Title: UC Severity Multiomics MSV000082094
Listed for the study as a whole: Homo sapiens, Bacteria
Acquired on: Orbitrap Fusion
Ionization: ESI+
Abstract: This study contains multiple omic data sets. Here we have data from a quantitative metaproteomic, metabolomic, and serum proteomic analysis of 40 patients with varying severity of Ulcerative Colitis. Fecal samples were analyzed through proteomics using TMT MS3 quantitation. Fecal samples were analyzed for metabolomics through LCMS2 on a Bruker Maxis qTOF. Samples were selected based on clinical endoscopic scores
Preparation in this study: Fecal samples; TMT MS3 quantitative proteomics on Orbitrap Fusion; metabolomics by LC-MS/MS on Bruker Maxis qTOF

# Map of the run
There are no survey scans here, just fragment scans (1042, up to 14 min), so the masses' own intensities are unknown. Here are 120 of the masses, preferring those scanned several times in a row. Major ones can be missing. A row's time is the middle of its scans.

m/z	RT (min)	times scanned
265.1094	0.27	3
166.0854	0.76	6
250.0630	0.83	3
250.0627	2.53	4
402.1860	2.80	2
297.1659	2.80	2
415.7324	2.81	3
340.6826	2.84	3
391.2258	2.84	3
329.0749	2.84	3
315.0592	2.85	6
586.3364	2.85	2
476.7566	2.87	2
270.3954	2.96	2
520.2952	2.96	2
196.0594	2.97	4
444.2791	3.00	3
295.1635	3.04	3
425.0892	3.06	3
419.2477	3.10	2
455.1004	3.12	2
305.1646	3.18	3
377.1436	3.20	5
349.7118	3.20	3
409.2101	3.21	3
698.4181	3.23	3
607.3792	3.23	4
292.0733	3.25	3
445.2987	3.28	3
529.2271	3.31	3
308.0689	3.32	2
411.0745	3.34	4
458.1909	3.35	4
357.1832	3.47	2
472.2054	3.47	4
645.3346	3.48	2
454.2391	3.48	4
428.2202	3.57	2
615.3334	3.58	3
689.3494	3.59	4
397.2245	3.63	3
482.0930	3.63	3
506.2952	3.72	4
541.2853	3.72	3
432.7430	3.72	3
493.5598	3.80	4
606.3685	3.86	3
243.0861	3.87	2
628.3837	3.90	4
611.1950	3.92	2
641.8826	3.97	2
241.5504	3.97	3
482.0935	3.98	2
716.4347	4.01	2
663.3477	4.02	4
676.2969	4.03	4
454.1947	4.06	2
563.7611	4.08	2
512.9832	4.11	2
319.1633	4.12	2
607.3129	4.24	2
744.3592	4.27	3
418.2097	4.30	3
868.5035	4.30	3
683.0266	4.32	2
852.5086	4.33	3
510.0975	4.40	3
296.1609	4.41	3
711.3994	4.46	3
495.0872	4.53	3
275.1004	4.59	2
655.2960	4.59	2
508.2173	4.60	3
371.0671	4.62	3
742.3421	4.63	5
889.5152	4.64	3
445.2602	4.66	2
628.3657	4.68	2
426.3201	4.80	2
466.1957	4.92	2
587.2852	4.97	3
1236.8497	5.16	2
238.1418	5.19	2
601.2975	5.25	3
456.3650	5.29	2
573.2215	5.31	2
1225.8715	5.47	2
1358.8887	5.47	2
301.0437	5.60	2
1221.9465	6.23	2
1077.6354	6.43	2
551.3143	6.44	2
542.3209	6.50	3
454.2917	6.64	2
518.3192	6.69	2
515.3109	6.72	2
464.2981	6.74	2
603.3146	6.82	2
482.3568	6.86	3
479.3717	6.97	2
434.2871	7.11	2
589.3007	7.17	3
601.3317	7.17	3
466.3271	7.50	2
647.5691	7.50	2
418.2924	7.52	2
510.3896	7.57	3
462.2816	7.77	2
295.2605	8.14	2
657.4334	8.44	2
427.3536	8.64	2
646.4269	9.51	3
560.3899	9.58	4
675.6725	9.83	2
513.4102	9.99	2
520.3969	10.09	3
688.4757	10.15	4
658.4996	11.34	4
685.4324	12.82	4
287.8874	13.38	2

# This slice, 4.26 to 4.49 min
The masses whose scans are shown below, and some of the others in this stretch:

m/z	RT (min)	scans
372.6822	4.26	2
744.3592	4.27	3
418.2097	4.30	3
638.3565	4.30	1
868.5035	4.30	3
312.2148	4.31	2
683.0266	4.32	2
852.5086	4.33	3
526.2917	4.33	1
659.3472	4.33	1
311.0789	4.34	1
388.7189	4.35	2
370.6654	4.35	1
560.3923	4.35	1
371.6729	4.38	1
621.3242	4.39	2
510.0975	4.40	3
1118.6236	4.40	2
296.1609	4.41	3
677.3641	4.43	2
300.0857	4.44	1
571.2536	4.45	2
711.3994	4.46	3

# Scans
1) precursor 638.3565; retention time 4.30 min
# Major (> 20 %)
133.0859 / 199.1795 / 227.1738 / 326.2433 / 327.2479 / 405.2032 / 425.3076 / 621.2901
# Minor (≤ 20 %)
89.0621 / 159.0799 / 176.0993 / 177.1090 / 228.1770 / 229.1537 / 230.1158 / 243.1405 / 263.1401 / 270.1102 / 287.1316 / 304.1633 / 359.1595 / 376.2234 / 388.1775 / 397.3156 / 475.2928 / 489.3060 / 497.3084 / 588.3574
Ion formula probably C31H52N5O7S+. Confidence 0.56.
Peak assignments: 425.3076 C25H45O3S+; 326.2433 C17H32N3O3+; 304.1633 C16H22N3O3+; 243.1405 C13H23O2S+; 229.1537 C11H21N2O3+; 227.1738 C12H23N2O2+; 199.1795 C11H23N2O+; 159.0799 C11H11O+
Candidates for C31H51N5O7S [M+H]+, with the chance of each: 15% CSCCC(NC(=O)C(NC(=O)C(CC(C)C)NC(=O)C(N)CC(C)C)C(C)C)C(=O)NC(Cc1ccc(O)cc1)C(=O)O; 85% something else

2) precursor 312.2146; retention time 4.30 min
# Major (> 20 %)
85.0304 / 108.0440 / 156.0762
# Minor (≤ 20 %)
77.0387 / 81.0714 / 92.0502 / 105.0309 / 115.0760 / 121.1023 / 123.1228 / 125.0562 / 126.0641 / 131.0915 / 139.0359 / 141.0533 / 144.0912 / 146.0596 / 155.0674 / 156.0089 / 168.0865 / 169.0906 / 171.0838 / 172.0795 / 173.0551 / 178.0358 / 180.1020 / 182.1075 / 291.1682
Fragments with one fitting formula: 115.0760 C6H11O2+, 92.0502 C6H6N+, 77.0387 C6H5+.

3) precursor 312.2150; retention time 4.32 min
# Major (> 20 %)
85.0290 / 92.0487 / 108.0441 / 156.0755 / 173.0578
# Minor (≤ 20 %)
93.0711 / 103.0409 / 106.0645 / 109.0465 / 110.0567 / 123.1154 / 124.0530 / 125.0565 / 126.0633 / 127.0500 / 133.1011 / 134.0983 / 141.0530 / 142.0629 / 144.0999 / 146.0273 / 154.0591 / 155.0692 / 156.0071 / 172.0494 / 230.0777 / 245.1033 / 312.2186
Fragments with one fitting formula: 133.1011 C10H13+, 106.0645 C7H8N+, 85.0290 C4H5O2+.

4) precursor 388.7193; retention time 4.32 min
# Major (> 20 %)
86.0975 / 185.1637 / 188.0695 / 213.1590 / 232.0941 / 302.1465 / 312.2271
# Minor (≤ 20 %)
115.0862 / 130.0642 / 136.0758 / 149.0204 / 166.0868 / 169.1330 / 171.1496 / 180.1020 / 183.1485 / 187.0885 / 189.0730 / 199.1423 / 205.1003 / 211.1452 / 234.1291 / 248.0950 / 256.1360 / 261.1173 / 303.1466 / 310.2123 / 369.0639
Fragments with one fitting formula: 171.1496 C9H19N2O+, 115.0862 C5H11N2O+.

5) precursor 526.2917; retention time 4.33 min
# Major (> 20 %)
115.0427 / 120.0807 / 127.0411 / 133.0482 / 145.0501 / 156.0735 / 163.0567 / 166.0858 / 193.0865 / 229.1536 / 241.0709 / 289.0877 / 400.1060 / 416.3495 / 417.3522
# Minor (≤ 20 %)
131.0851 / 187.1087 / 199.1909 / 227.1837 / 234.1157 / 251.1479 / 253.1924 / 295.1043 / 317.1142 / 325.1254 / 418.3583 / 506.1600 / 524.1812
Fragments with one fitting formula: 131.0851 C10H11+, 120.0807 C8H10N+.

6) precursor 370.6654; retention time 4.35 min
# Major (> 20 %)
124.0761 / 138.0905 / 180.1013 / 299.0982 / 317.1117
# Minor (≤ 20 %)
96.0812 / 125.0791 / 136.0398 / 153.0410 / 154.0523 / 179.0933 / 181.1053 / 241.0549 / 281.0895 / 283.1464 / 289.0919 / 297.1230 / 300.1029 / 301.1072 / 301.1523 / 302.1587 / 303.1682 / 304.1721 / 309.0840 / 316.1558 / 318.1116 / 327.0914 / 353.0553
Fragments with one fitting formula: 124.0761 C7H10NO+, 96.0812 C6H10N+.

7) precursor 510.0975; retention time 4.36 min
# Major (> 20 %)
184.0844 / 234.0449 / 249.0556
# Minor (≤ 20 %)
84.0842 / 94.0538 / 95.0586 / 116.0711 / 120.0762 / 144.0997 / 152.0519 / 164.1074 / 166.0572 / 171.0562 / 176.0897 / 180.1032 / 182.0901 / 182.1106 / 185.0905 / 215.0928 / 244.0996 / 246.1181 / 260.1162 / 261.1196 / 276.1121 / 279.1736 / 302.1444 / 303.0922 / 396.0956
Fragments with one fitting formula: 164.1074 C10H14NO+, 116.0711 C5H10NO2+.

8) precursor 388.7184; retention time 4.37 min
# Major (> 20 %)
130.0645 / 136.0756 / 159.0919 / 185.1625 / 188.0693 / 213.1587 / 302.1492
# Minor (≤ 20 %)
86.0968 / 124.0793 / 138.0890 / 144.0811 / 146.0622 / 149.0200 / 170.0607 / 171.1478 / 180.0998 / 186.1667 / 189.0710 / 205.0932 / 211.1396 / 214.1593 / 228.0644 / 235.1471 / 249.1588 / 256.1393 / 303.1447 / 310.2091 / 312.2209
Fragments with one fitting formula: 144.0811 C10H10N+, 130.0645 C9H8N+, 86.0968 C5H12N+.

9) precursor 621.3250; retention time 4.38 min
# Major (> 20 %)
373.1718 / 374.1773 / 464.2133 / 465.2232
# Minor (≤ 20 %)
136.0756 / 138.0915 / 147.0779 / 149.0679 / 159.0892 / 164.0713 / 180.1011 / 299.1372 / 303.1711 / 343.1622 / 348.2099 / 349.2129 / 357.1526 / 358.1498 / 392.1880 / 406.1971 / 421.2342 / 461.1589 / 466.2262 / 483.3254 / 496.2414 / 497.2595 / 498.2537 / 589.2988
Ion formula probably C34H45N4O7+. Confidence 0.74.
Peak assignments: 589.2988 C33H41N4O6+ loss of CH4O; 497.2595 C28H37N2O6+ loss of C6H8N2O; 496.2414 C27H34N3O6+ loss of C7H11NO; 465.2232 C28H33O6+ loss of C6H12N4O; 464.2133 C26H30N3O5+ loss of C8H15NO2; 461.1589 C27H25O7+ loss of C7H20N4; 348.2099 C15H30N3O6+; 303.1711 C17H23N2O3+; 299.1372 C17H19N2O3+; 180.1011 C10H14NO2+; 138.0915 C8H12NO+; 136.0756 C8H10NO+

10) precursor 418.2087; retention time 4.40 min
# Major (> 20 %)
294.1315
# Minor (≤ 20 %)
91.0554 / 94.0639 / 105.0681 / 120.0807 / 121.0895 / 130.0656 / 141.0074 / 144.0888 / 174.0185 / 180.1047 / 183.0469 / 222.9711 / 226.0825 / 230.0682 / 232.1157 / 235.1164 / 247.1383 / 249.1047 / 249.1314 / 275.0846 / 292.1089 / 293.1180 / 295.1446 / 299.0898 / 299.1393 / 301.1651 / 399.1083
Fragments with one fitting formula: 130.0656 C9H8N+, 120.0807 C8H10N+.

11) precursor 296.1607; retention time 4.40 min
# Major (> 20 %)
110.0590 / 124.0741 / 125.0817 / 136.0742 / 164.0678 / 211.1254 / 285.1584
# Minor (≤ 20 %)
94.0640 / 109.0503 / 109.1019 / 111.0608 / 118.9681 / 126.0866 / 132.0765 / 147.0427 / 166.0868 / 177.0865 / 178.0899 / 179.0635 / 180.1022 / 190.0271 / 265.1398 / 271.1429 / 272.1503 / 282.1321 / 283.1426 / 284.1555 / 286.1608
Fragments with one fitting formula: 109.1019 C8H13+.

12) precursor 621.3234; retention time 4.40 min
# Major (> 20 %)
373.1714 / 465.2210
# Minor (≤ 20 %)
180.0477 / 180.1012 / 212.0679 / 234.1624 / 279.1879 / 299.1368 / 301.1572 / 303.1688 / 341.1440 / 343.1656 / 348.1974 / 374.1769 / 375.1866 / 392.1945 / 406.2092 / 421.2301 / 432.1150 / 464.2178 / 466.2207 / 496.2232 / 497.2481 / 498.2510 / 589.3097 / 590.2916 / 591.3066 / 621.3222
Ion formula probably C34H45N4O7+. This scan alone may not settle the call. Confidence 0.73.
Peak assignments: 621.3222 C34H45N4O7+ (precursor); 497.2481 C29H37O7+ loss of C5H8N4; 466.2207 C27H32NO6+ loss of C7H13N3O; 465.2210 C26H31N3O5+•; 421.2301 C22H33N2O6+; 392.1945 C23H26N3O3+; 375.1866 C15H27N4O7+; 373.1714 C15H25N4O7+; 341.1440 C14H21N4O6+; 303.1688 C17H23N2O3+; 299.1368 C17H19N2O3+; 180.1012 C10H14NO2+

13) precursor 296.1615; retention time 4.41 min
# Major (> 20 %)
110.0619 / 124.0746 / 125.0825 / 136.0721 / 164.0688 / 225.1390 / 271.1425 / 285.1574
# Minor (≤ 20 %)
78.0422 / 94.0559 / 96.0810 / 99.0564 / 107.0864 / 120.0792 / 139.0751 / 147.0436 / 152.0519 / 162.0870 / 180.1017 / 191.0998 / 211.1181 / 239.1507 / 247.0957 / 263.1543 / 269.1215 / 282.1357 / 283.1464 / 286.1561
Fragments with one fitting formula: 107.0864 C8H11+, 96.0810 C6H10N+.

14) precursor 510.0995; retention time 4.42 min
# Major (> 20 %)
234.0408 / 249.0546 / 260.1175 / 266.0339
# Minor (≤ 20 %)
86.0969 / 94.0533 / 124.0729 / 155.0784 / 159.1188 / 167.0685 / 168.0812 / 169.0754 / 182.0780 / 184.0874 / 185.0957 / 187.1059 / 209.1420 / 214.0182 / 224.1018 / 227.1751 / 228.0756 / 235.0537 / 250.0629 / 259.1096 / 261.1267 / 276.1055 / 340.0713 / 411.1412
Fragments with one fitting formula: 86.0969 C5H12N+.

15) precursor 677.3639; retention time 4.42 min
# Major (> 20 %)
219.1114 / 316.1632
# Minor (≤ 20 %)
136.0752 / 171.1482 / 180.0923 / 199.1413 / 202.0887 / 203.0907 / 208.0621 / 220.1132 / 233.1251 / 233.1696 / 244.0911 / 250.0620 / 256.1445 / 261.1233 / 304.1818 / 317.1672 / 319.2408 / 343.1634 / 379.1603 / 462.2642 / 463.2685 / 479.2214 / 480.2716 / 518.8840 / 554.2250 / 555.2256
Ion formula probably C36H49N6O7+. Confidence 0.54.
Peak assignments: 479.2214 C21H31N6O7+ loss of C15H18; 462.2642 C29H36NO4+; 319.2408 C24H31+; 261.1233 C14H17N2O3+; 219.1114 C12H15N2O2+; 171.1482 C9H19N2O+; 136.0752 C8H10NO+

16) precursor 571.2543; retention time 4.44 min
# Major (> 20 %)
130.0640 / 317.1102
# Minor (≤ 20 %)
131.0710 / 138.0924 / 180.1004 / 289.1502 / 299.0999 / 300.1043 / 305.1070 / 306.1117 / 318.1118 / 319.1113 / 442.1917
Likely formula C32H34N4O6 ([M+H]+, ion C32H35N4O6+). Confidence 0.81.
Peak assignments: 317.1102 C16H17N2O5+; 305.1070 C22H13N2+; 130.0640 C9H8N+

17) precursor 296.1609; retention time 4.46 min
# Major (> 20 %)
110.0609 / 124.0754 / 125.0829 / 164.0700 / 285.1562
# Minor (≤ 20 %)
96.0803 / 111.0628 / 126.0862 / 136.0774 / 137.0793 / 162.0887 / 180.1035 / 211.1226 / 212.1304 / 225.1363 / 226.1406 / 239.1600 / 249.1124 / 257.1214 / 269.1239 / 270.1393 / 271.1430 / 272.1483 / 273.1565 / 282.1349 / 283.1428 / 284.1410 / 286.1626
Fragments with one fitting formula: 110.0609 C6H8NO+, 96.0803 C6H10N+.

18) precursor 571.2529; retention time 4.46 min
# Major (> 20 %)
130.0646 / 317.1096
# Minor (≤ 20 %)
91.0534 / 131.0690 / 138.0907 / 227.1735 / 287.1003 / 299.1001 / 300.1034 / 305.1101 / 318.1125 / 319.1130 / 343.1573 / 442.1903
Likely formula C32H34N4O6 ([M+H]+, ion C32H35N4O6+).

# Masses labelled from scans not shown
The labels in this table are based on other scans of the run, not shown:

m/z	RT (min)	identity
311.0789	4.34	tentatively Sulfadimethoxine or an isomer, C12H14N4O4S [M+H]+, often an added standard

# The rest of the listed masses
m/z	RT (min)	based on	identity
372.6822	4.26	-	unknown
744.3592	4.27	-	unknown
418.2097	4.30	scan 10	unknown
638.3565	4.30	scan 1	tentatively C31H52N5O7S+
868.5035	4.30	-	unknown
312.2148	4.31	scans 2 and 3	unknown
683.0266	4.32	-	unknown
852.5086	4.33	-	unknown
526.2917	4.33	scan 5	unknown
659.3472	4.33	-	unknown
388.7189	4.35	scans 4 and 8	unknown
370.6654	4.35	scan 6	unknown
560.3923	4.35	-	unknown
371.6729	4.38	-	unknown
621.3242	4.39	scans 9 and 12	tentatively C34H45N4O7+
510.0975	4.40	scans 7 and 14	unknown
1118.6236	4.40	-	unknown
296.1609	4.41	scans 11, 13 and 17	unknown
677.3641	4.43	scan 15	tentatively C36H49N6O7+
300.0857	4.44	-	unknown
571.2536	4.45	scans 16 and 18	probably C32H34N4O6 [M+H]+
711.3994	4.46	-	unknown